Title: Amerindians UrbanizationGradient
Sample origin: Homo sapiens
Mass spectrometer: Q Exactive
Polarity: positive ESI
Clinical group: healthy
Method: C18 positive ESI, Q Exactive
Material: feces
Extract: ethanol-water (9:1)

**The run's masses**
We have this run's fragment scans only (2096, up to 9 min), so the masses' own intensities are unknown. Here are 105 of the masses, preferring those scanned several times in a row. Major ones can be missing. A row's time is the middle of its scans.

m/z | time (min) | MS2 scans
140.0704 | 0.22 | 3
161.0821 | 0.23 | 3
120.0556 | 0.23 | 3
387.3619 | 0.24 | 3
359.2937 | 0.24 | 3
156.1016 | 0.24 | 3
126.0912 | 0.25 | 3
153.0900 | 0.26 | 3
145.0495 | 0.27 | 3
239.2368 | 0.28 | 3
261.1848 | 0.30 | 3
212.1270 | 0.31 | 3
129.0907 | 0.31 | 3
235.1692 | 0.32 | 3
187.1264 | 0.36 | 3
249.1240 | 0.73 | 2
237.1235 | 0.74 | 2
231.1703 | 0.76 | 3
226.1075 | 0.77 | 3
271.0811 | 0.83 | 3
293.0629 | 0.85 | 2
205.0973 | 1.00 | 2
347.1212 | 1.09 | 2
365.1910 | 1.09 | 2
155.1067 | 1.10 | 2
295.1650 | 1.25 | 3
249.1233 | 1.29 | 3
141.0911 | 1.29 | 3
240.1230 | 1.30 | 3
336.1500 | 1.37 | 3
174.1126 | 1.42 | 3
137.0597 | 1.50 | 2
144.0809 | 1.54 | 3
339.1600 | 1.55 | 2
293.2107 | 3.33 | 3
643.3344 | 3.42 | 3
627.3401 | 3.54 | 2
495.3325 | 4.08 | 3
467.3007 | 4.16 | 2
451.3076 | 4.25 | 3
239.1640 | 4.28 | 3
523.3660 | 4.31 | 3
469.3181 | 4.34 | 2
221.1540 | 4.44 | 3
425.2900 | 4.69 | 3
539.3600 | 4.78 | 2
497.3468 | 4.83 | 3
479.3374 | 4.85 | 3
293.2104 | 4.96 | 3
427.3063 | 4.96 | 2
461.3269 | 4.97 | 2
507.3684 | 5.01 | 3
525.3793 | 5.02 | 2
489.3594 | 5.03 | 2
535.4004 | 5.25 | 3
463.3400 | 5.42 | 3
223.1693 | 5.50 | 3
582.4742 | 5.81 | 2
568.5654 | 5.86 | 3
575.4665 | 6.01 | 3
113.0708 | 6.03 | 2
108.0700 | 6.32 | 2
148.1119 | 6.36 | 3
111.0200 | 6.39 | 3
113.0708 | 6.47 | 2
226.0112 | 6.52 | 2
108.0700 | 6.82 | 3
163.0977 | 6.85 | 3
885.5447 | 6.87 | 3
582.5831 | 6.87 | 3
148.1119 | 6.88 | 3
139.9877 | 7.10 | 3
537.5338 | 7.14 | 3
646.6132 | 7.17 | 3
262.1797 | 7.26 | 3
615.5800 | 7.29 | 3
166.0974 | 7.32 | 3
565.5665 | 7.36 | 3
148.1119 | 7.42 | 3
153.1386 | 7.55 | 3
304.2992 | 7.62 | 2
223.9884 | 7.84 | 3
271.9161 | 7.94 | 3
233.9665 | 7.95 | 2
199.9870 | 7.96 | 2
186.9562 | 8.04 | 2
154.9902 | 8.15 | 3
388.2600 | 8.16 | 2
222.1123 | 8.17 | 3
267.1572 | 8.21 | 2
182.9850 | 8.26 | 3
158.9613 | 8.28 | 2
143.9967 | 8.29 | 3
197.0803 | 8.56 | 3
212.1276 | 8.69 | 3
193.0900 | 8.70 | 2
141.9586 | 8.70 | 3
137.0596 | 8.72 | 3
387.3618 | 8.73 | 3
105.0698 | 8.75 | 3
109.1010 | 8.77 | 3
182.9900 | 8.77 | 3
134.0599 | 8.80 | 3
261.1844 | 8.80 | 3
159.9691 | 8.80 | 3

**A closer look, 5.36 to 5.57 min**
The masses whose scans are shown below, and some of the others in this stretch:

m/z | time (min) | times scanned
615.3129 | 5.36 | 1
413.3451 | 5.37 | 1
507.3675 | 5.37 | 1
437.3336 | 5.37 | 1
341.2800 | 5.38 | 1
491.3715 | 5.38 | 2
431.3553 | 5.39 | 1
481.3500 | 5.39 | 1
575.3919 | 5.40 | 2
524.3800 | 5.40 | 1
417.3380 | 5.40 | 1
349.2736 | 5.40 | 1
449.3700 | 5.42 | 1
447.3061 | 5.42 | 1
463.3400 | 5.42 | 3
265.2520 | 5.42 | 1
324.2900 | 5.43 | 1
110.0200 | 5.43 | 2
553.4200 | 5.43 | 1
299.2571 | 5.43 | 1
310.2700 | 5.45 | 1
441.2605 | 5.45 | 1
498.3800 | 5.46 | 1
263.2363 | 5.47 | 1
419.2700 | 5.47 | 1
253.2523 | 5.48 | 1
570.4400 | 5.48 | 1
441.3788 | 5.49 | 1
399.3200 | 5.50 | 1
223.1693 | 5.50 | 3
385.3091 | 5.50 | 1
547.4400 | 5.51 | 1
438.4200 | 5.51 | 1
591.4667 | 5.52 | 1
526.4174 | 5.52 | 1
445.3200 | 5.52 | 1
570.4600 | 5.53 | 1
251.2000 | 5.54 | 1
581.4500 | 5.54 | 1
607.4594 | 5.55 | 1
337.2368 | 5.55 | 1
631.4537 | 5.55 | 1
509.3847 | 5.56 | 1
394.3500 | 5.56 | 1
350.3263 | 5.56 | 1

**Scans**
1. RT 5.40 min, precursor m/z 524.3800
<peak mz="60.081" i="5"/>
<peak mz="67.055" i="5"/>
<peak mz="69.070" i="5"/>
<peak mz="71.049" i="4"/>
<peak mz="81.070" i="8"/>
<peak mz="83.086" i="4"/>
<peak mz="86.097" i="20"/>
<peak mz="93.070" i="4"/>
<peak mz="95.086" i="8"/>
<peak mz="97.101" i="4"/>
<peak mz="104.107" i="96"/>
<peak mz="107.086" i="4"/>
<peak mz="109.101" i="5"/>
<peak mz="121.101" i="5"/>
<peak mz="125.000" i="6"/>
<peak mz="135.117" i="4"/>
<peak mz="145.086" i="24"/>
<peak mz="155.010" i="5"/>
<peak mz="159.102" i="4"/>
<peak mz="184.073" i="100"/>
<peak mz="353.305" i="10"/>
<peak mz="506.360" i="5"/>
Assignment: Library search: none. Formula: undetermined. By mass alone: 104.107 C5H14NO+, 95.086 C7H11+, 86.097 C5H12N+, 81.070 C6H9+.

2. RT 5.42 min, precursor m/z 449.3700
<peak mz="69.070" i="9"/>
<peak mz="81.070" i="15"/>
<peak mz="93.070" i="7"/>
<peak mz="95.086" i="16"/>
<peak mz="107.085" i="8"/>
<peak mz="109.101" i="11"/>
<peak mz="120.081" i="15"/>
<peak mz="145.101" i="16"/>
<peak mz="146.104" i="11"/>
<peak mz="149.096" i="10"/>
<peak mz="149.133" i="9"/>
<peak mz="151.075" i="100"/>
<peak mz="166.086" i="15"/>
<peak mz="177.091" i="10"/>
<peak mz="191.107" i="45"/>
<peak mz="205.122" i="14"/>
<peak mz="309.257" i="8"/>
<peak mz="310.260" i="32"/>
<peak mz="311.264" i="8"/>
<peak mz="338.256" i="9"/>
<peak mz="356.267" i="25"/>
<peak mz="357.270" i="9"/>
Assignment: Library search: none. Formula candidates: C27H49N2O3+, score 0.10. By mass alone: 149.133 C11H17+, 145.101 C11H13+, 120.081 C8H10N+, 109.101 C8H13+, 107.085 C8H11+, 95.086 C7H11+, 93.070 C7H9+, 81.070 C6H9+, 69.070 C5H9+.

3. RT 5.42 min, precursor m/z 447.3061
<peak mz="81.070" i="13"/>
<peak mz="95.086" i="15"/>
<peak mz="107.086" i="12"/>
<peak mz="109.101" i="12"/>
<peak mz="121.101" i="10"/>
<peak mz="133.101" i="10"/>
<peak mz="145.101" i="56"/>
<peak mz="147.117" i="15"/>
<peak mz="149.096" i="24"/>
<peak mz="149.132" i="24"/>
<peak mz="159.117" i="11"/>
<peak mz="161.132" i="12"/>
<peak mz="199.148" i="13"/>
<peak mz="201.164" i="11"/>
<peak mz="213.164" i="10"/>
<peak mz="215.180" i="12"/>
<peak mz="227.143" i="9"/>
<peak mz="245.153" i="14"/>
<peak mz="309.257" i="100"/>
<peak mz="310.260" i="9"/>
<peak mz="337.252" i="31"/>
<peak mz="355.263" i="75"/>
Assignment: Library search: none. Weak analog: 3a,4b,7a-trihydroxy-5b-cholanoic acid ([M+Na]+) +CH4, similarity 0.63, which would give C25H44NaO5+. Formula: undetermined. By mass alone: 161.132 C12H17+, 159.117 C12H15+, 149.132 C11H17+, 147.117 C11H15+, 145.101 C11H13+, 133.101 C10H13+, 109.101 C8H13+, 107.086 C8H11+, 95.086 C7H11+, 81.070 C6H9+.

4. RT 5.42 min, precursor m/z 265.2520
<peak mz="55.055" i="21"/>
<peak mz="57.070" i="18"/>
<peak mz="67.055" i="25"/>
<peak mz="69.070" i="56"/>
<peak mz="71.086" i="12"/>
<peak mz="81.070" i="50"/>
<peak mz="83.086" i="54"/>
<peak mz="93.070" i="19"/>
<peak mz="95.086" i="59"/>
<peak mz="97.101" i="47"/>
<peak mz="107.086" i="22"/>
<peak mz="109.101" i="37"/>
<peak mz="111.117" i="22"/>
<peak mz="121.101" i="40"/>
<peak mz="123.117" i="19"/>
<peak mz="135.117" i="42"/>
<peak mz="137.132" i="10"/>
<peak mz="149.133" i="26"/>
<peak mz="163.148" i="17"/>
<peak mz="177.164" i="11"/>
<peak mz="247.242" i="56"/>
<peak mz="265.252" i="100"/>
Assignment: The ion is C18H33O+.
Assigned peaks: 265.252 C18H33O+ precursor | 247.242 C18H31+ | 177.164 C13H21+ | 163.148 C12H19+ | 149.133 C11H17+ | 137.132 C10H17+ | 135.117 C10H15+ | 123.117 C9H15+ | 111.117 C8H15+ | 109.101 C8H13+ | 107.086 C8H11+ | 97.101 C7H13+ | 95.086 C7H11+ | 93.070 C7H9+ | 83.086 C6H11+ | 81.070 C6H9+ | 71.086 C5H11+ | 69.070 C5H9+ | 67.055 C5H7+ | 57.070 C4H9+ | 55.055 C4H7+

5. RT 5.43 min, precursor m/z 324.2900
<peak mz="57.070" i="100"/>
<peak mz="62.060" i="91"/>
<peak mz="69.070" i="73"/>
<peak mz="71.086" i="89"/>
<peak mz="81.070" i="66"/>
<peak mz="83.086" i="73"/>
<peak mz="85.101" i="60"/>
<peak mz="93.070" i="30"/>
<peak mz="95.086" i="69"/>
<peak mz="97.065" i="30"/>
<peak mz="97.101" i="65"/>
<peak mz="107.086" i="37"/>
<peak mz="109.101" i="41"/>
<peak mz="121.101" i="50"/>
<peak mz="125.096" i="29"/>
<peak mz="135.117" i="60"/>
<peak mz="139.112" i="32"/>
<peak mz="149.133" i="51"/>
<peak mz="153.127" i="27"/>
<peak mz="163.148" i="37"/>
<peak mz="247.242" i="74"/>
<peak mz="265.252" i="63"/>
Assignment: [M+H]+ of NAE 18:2, C20H37NO2 (rule-based lipid annotation).
Assigned peaks: 265.252 C18H33O+ | 247.242 C18H31+ | 163.148 C12H19+ | 153.127 C10H17O+ | 149.133 C11H17+ | 139.112 C9H15O+ | 135.117 C10H15+ | 125.096 C8H13O+ | 109.101 C8H13+ | 107.086 C8H11+ | 97.101 C7H13+ | 97.065 C6H9O+ | 95.086 C7H11+ | 93.070 C7H9+ | 85.101 C6H13+ | 83.086 C6H11+ | 81.070 C6H9+ | 71.086 C5H11+ | 69.070 C5H9+ | 62.060 C2H8NO+ | 57.070 C4H9+

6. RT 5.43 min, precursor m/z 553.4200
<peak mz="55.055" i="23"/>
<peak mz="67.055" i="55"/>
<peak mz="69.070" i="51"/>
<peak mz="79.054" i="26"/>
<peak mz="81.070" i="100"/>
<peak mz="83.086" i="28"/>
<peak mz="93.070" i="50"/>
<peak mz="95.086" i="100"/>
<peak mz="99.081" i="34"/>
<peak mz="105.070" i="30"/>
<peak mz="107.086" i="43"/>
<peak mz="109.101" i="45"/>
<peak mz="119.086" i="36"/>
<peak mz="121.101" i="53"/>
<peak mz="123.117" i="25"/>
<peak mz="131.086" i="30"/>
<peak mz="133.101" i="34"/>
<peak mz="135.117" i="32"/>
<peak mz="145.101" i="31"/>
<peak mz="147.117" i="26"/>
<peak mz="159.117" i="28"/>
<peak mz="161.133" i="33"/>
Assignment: Best ion formula, uncertain: C36H57O4+. Another ion of the same compound would help confirm this.
Assigned peaks: 161.133 C12H17+ | 159.117 C12H15+ | 147.117 C11H15+ | 145.101 C11H13+ | 135.117 C10H15+ | 133.101 C10H13+ | 131.086 C10H11+ | 123.117 C9H15+ | 119.086 C9H11+ | 109.101 C8H13+ | 107.086 C8H11+ | 105.070 C8H9+ | 99.081 C6H11O+ | 95.086 C7H11+ | 93.070 C7H9+ | 83.086 C6H11+ | 81.070 C6H9+ | 79.054 C6H7+ | 69.070 C5H9+ | 67.055 C5H7+ | 55.055 C4H7+

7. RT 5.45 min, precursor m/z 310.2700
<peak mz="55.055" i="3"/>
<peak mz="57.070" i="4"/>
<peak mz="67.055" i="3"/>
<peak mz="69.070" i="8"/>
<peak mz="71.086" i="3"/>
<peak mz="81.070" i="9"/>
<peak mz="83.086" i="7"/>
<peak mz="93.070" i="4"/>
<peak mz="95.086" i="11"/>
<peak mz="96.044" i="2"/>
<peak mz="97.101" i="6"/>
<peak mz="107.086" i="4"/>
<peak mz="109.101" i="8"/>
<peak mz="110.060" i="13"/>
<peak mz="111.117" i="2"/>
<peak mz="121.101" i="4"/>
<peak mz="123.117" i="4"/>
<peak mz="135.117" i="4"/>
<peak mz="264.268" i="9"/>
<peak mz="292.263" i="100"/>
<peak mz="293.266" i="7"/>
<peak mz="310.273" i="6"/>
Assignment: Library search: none. Formula: undetermined. By mass alone: 109.101 C8H13+, 97.101 C7H13+, 95.086 C7H11+, 83.086 C6H11+, 81.070 C6H9+, 69.070 C5H9+.

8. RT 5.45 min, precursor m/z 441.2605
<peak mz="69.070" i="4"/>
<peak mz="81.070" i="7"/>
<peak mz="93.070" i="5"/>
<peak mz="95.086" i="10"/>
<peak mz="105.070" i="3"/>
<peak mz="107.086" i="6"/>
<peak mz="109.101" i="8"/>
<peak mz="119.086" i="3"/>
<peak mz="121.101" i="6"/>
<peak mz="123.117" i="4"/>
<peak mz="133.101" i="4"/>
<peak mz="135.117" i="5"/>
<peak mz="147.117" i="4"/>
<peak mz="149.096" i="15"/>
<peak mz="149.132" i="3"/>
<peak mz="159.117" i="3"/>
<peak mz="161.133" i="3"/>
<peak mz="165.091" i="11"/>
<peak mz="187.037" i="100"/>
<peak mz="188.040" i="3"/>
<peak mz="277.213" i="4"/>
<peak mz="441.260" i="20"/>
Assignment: Likely formula C25H38O5 ([M+Na]+, ion C25H38NaO5+).
Assigned peaks: 441.260 C25H38NaO5+ precursor | 187.037 C9H8NaO3+ | 165.091 C10H13O2+ | 149.096 C10H13O+ | 135.117 C10H15+ | 133.101 C10H13+ | 109.101 C8H13+ | 107.086 C8H11+ | 95.086 C7H11+ | 93.070 C7H9+ | 81.070 C6H9+

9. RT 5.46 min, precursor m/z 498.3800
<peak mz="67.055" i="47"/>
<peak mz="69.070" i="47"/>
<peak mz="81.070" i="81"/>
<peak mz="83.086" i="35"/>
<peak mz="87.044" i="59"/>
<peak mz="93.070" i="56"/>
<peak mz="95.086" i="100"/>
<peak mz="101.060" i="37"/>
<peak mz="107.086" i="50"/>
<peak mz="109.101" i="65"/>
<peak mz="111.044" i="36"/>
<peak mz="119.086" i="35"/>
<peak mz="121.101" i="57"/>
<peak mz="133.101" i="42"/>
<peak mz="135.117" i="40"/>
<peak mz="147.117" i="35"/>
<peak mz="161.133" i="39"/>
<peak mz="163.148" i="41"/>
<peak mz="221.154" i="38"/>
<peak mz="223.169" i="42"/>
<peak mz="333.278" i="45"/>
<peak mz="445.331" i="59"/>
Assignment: Likely formula C28H48O6 ([M+NH4]+, ion C28H52NO6+).
Assigned peaks: 445.331 C28H45O4+ | 333.278 C22H37O2+ | 223.169 C14H23O2+ | 221.154 C14H21O2+ | 163.148 C12H19+ | 161.133 C12H17+ | 147.117 C11H15+ | 135.117 C10H15+ | 133.101 C10H13+ | 119.086 C9H11+ | 111.044 C6H7O2+ | 109.101 C8H13+ | 107.086 C8H11+ | 101.060 C5H9O2+ | 95.086 C7H11+ | 93.070 C7H9+ | 87.044 C4H7O2+ | 83.086 C6H11+ | 81.070 C6H9+ | 69.070 C5H9+ | 67.055 C5H7+

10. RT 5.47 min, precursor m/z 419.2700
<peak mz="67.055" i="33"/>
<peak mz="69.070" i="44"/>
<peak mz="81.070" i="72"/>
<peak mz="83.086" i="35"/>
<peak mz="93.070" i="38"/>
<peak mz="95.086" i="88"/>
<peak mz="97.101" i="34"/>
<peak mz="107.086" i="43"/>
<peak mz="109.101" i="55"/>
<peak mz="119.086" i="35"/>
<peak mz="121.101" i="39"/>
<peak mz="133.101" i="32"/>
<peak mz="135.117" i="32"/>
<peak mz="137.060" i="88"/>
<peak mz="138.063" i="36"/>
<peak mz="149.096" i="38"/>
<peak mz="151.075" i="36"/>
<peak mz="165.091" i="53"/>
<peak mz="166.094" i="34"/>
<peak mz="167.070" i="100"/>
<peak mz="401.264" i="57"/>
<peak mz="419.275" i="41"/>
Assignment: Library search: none. Formula: undetermined. By mass alone: 135.117 C10H15+, 133.101 C10H13+, 119.086 C9H11+, 109.101 C8H13+, 107.086 C8H11+, 97.101 C7H13+, 95.086 C7H11+, 93.070 C7H9+, 83.086 C6H11+, 81.070 C6H9+, 69.070 C5H9+, 67.055 C5H7+.

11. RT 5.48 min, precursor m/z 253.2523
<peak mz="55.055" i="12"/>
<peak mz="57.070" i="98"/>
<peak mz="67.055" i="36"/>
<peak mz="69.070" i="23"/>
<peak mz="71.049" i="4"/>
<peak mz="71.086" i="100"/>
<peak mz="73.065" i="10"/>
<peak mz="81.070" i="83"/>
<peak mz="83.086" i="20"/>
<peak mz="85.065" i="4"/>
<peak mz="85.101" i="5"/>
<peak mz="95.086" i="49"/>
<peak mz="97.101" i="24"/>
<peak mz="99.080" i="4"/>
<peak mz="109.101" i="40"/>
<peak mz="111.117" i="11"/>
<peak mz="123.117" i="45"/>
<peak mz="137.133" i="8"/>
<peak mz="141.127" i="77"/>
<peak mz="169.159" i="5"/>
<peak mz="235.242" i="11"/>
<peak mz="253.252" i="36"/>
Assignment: The ion is C17H33O+.
Assigned peaks: 253.252 C17H33O+ precursor | 235.242 C17H31+ | 169.159 C11H21O+ | 141.127 C9H17O+ | 137.133 C10H17+ | 123.117 C9H15+ | 111.117 C8H15+ | 109.101 C8H13+ | 97.101 C7H13+ | 95.086 C7H11+ | 85.101 C6H13+ | 85.065 C5H9O+ | 83.086 C6H11+ | 81.070 C6H9+ | 73.065 C4H9O+ | 71.086 C5H11+ | 71.049 C4H7O+ | 69.070 C5H9+ | 67.055 C5H7+ | 57.070 C4H9+ | 55.055 C4H7+

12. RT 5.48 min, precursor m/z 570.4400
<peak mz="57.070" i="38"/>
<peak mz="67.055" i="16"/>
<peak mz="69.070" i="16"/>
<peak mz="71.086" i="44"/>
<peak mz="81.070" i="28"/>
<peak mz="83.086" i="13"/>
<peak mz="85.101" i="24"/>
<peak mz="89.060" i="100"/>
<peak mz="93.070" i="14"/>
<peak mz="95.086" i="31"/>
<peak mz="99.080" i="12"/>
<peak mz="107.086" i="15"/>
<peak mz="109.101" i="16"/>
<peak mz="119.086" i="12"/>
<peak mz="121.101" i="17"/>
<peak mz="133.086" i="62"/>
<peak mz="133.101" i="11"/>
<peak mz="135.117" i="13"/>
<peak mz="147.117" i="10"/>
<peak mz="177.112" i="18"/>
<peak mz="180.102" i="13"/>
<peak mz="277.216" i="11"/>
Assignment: Best ion formula, uncertain: C32H60NO7+. Another ion of the same compound would help confirm this.
Assigned peaks: 277.216 C18H29O2+ | 180.102 C10H14NO2+ | 147.117 C11H15+ | 135.117 C10H15+ | 133.101 C10H13+ | 119.086 C9H11+ | 109.101 C8H13+ | 107.086 C8H11+ | 99.080 C6H11O+ | 95.086 C7H11+ | 93.070 C7H9+ | 85.101 C6H13+ | 83.086 C6H11+ | 81.070 C6H9+ | 71.086 C5H11+ | 69.070 C5H9+ | 67.055 C5H7+ | 57.070 C4H9+

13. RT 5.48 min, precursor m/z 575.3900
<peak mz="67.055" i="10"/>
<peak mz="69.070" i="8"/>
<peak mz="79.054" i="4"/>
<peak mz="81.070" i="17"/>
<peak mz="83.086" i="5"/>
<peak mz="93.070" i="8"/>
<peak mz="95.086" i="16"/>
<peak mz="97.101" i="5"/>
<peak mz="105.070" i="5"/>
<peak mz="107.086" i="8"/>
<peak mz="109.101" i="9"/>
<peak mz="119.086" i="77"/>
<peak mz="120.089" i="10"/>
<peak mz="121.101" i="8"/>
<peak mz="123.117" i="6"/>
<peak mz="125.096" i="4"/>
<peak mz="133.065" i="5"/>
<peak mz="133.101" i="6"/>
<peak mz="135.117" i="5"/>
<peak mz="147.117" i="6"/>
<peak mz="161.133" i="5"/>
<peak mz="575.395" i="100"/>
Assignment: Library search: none. Formula candidates: C34H55O7+, score 0.36; C41H51O2+, score 0.24; C29H55N2O9+, score 0.24. By mass alone: 161.133 C12H17+, 147.117 C11H15+, 135.117 C10H15+, 133.101 C10H13+, 123.117 C9H15+, 119.086 C9H11+, 109.101 C8H13+, 107.086 C8H11+, 105.070 C8H9+, 97.101 C7H13+, 95.086 C7H11+, 93.070 C7H9+, 83.086 C6H11+, 81.070 C6H9+, 79.054 C6H7+, 69.070 C5H9+, 67.055 C5H7+.

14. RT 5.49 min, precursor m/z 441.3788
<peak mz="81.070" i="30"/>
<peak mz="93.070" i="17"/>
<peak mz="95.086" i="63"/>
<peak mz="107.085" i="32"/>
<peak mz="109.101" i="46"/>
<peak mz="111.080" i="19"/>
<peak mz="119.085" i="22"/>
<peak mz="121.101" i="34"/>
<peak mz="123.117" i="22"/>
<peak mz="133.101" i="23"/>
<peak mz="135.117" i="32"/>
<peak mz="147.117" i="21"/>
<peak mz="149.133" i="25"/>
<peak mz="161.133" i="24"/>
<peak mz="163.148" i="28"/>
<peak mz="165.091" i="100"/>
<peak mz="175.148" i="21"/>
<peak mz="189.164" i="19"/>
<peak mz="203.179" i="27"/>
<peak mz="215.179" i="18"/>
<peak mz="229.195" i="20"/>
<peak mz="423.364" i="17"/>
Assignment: [M+H]+ of C24H48N4O3; probably CCCCCCCCCCCCCCCCCC(=O)NC(CCCN=C(N)N)C(=O)O or a near isomer. This scan alone may not settle the call.
Structure candidates for C24H48N4O3 [M+H]+, most likely first: CCCCCCCCCCCCCCCCCC(=O)NC(CCCN=C(N)N)C(=O)O (0.29) | other (0.71)
Assigned peaks: 229.195 C17H25+ | 215.179 C16H23+ | 203.179 C15H23+ | 189.164 C14H21+ | 175.148 C13H19+ | 165.091 C10H13O2+ | 163.148 C12H19+ | 161.133 C12H17+ | 149.133 C11H17+ | 147.117 C11H15+ | 135.117 C10H15+ | 133.101 C10H13+ | 123.117 C9H15+ | 119.085 C9H11+ | 111.080 C7H11O+ | 109.101 C8H13+ | 107.085 C8H11+ | 95.086 C7H11+ | 93.070 C7H9+ | 81.070 C6H9+

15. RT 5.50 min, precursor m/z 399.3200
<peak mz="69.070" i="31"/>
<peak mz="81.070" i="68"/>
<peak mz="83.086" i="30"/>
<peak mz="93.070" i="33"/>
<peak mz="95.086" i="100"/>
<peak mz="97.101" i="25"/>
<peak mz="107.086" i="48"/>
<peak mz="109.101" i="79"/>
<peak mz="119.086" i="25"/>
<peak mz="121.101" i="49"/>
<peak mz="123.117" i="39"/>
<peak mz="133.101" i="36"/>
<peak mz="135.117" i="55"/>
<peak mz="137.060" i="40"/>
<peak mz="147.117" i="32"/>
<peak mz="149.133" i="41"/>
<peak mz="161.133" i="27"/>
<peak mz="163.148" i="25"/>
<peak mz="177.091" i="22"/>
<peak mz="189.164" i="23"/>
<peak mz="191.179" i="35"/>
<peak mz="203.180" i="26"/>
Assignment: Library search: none. Formula candidates: C22H43N2O4+, score 0.43. By mass alone: 163.148 C12H19+, 161.133 C12H17+, 149.133 C11H17+, 147.117 C11H15+, 135.117 C10H15+, 133.101 C10H13+, 123.117 C9H15+, 119.086 C9H11+, 109.101 C8H13+, 107.086 C8H11+, 97.101 C7H13+, 95.086 C7H11+, 93.070 C7H9+, 83.086 C6H11+, 81.070 C6H9+, 69.070 C5H9+.

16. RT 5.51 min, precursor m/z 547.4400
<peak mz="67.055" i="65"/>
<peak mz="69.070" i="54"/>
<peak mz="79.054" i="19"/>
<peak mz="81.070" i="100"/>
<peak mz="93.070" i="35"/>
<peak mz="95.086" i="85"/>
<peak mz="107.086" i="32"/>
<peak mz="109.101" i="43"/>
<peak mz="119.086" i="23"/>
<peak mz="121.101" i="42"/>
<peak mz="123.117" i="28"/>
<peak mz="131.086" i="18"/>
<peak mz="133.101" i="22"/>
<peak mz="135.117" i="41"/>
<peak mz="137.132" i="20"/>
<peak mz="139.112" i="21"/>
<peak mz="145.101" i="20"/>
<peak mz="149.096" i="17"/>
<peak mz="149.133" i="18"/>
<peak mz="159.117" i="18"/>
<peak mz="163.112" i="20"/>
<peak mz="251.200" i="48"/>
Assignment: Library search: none. Formula candidates: C31H63O5S+, score 0.08. By mass alone: 159.117 C12H15+, 149.133 C11H17+, 145.101 C11H13+, 137.132 C10H17+, 135.117 C10H15+, 133.101 C10H13+, 131.086 C10H11+, 123.117 C9H15+, 119.086 C9H11+, 109.101 C8H13+, 107.086 C8H11+, 95.086 C7H11+, 93.070 C7H9+, 81.070 C6H9+, 79.054 C6H7+, 69.070 C5H9+, 67.055 C5H7+.

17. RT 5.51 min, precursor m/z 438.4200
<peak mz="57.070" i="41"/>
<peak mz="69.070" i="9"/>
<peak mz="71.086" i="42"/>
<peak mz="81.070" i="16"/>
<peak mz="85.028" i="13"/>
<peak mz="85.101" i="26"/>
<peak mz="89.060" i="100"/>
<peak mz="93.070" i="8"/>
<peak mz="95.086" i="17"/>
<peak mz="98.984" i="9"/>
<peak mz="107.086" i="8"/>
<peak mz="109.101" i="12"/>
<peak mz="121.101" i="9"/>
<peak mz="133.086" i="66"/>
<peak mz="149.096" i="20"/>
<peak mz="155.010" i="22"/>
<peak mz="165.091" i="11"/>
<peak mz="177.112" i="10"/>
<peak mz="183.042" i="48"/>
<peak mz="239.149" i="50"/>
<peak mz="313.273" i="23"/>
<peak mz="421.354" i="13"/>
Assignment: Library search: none. Formula: undetermined. By mass alone: 109.101 C8H13+, 107.086 C8H11+, 95.086 C7H11+, 93.070 C7H9+, 89.060 C4H9O2+, 85.101 C6H13+, 85.028 C4H5O2+, 81.070 C6H9+, 71.086 C5H11+, 69.070 C5H9+, 57.070 C4H9+.

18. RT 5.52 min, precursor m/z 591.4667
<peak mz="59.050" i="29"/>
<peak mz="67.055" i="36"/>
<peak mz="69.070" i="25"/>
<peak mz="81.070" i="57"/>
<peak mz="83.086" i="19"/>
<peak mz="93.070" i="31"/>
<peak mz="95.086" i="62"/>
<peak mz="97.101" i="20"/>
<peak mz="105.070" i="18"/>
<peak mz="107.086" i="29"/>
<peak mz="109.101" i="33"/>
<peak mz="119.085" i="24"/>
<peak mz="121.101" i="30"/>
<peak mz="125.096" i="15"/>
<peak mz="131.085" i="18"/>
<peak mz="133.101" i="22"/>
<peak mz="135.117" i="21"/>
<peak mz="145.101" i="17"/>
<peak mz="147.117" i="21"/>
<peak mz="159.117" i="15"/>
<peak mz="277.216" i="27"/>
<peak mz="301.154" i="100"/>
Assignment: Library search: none. Formula: undetermined. By mass alone: 159.117 C12H15+, 147.117 C11H15+, 145.101 C11H13+, 135.117 C10H15+, 133.101 C10H13+, 131.085 C10H11+, 119.085 C9H11+, 109.101 C8H13+, 107.086 C8H11+, 105.070 C8H9+, 97.101 C7H13+, 95.086 C7H11+, 93.070 C7H9+, 83.086 C6H11+, 81.070 C6H9+, 69.070 C5H9+, 67.055 C5H7+, 59.050 C3H7O+.

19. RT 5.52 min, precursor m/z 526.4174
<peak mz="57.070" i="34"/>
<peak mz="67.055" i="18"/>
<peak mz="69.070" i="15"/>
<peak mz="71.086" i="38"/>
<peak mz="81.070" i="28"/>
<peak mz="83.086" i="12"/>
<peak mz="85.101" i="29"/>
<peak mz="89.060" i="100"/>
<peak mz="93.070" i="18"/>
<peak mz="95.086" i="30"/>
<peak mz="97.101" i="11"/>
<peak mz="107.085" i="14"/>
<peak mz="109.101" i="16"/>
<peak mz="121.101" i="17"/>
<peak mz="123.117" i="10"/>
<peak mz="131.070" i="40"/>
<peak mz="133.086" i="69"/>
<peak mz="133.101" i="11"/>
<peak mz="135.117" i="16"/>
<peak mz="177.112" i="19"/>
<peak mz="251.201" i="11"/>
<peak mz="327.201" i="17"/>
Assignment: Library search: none. Formula: undetermined. By mass alone: 135.117 C10H15+, 133.101 C10H13+, 123.117 C9H15+, 109.101 C8H13+, 107.085 C8H11+, 97.101 C7H13+, 95.086 C7H11+, 93.070 C7H9+, 89.060 C4H9O2+, 85.101 C6H13+, 83.086 C6H11+, 81.070 C6H9+, 71.086 C5H11+, 69.070 C5H9+, 67.055 C5H7+, 57.070 C4H9+.

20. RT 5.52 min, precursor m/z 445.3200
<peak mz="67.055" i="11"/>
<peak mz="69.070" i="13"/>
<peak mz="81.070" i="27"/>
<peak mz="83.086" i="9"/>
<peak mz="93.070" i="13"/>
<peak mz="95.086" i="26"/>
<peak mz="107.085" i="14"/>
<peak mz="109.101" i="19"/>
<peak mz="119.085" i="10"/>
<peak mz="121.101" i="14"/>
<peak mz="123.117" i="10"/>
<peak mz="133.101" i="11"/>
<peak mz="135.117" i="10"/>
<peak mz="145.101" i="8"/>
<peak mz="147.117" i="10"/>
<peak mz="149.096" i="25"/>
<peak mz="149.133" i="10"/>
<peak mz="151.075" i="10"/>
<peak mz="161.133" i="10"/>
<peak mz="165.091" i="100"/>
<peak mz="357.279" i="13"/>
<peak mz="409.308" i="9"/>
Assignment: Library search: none. Formula: undetermined. By mass alone: 161.133 C12H17+, 149.133 C11H17+, 147.117 C11H15+, 145.101 C11H13+, 135.117 C10H15+, 133.101 C10H13+, 123.117 C9H15+, 119.085 C9H11+, 109.101 C8H13+, 107.085 C8H11+, 95.086 C7H11+, 93.070 C7H9+, 83.086 C6H11+, 81.070 C6H9+, 69.070 C5H9+, 67.055 C5H7+.

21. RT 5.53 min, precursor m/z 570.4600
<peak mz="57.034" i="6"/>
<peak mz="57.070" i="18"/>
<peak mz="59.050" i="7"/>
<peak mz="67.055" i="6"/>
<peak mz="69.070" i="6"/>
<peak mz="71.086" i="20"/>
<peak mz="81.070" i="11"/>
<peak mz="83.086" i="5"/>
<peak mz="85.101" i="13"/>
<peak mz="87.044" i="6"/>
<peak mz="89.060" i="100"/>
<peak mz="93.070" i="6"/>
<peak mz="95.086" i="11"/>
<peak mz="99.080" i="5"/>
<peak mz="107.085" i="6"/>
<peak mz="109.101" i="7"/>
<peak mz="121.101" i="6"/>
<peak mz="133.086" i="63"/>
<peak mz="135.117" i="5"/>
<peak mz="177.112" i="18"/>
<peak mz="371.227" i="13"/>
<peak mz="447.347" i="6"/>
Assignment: [M+NH4]+ of C29H60O9; a weak lead is CCCCCCCCCCCCCOCCOCCOCCOCCOCCOCCOCCOCCO or something close to it.
Structure candidates for C29H60O9 [M+NH4]+, most likely first: CCCCCCCCCCCCCOCCOCCOCCOCCOCCOCCOCCOCCO (0.38) | CC(C)CCCCCCCCCCOCCOCCOCCOCCOCCOCCOCCOCCO (0.05) | CCCCCCCCCCCC(C)OCCOCCOCCOCCOCCOCCOCCOCCO (0.04) | other (0.53)
Assigned peaks: 371.227 C16H35O9+ | 177.112 C8H17O4+ | 135.117 C10H15+ | 133.086 C6H13O3+ | 109.101 C8H13+ | 107.085 C8H11+ | 99.080 C6H11O+ | 95.086 C7H11+ | 93.070 C7H9+ | 89.060 C4H9O2+ | 87.044 C4H7O2+ | 85.101 C6H13+ | 83.086 C6H11+ | 81.070 C6H9+ | 71.086 C5H11+ | 69.070 C5H9+ | 67.055 C5H7+ | 59.050 C3H7O+ | 57.070 C4H9+ | 57.034 C3H5O+

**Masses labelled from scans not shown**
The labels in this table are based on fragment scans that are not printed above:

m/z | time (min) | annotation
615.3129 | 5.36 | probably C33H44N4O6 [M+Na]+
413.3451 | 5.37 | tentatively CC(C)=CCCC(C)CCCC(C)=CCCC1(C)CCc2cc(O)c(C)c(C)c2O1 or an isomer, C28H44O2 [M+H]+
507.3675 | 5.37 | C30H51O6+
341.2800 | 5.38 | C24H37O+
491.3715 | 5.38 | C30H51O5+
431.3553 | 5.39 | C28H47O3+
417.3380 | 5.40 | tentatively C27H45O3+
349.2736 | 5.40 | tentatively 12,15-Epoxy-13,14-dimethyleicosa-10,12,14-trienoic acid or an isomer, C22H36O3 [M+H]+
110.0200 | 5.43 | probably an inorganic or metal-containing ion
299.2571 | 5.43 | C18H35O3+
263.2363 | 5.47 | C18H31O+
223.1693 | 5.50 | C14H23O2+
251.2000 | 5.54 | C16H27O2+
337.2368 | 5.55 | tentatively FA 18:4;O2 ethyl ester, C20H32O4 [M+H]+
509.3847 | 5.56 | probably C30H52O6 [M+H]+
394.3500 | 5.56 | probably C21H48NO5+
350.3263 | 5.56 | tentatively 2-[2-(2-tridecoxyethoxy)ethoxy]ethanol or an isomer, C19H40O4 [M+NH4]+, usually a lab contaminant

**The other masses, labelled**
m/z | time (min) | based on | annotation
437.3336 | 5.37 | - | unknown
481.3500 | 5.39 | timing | probably [M+H]+ of the molecule that gives 498.3800 (C28H48O6)
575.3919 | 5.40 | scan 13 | unknown
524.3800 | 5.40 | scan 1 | unknown
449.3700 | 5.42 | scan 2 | unknown
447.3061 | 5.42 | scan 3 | unknown
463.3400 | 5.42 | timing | probably [M+H-H2O]+ of the molecule that gives 498.3800 (C28H48O6)
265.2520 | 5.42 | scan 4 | C18H33O+
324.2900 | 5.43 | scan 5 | NAE 18:2, C20H37NO2 [M+H]+
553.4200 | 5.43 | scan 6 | tentatively C36H57O4+
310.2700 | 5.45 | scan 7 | unknown
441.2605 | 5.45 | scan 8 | probably C25H38O5 [M+Na]+
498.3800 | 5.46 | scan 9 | probably C28H48O6 [M+NH4]+
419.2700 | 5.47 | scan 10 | unknown
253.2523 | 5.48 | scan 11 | C17H33O+
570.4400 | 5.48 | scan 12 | tentatively C32H60NO7+
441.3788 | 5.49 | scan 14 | likely CCCCCCCCCCCCCCCCCC(=O)NC(CCCN=C(N)N)C(=O)O or an isomer, C24H48N4O3 [M+H]+
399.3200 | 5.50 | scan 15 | unknown
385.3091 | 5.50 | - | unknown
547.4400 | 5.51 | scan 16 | unknown
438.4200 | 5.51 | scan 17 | unknown
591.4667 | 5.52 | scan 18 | unknown
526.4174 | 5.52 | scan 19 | unknown
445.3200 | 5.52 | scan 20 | unknown
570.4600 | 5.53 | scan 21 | tentatively CCCCCCCCCCCCCOCCOCCOCCOCCOCCOCCOCCOCCO or an isomer, C29H60O9 [M+NH4]+, usually a lab contaminant
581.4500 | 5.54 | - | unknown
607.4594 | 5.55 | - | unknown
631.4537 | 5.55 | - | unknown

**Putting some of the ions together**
- At 5.46 min, 3 masses probably come from one molecule, C28H48O6: 498.3800 [M+NH4]+, 481.3500 [M+H]+ and 463.3400 [M+H-H2O]+.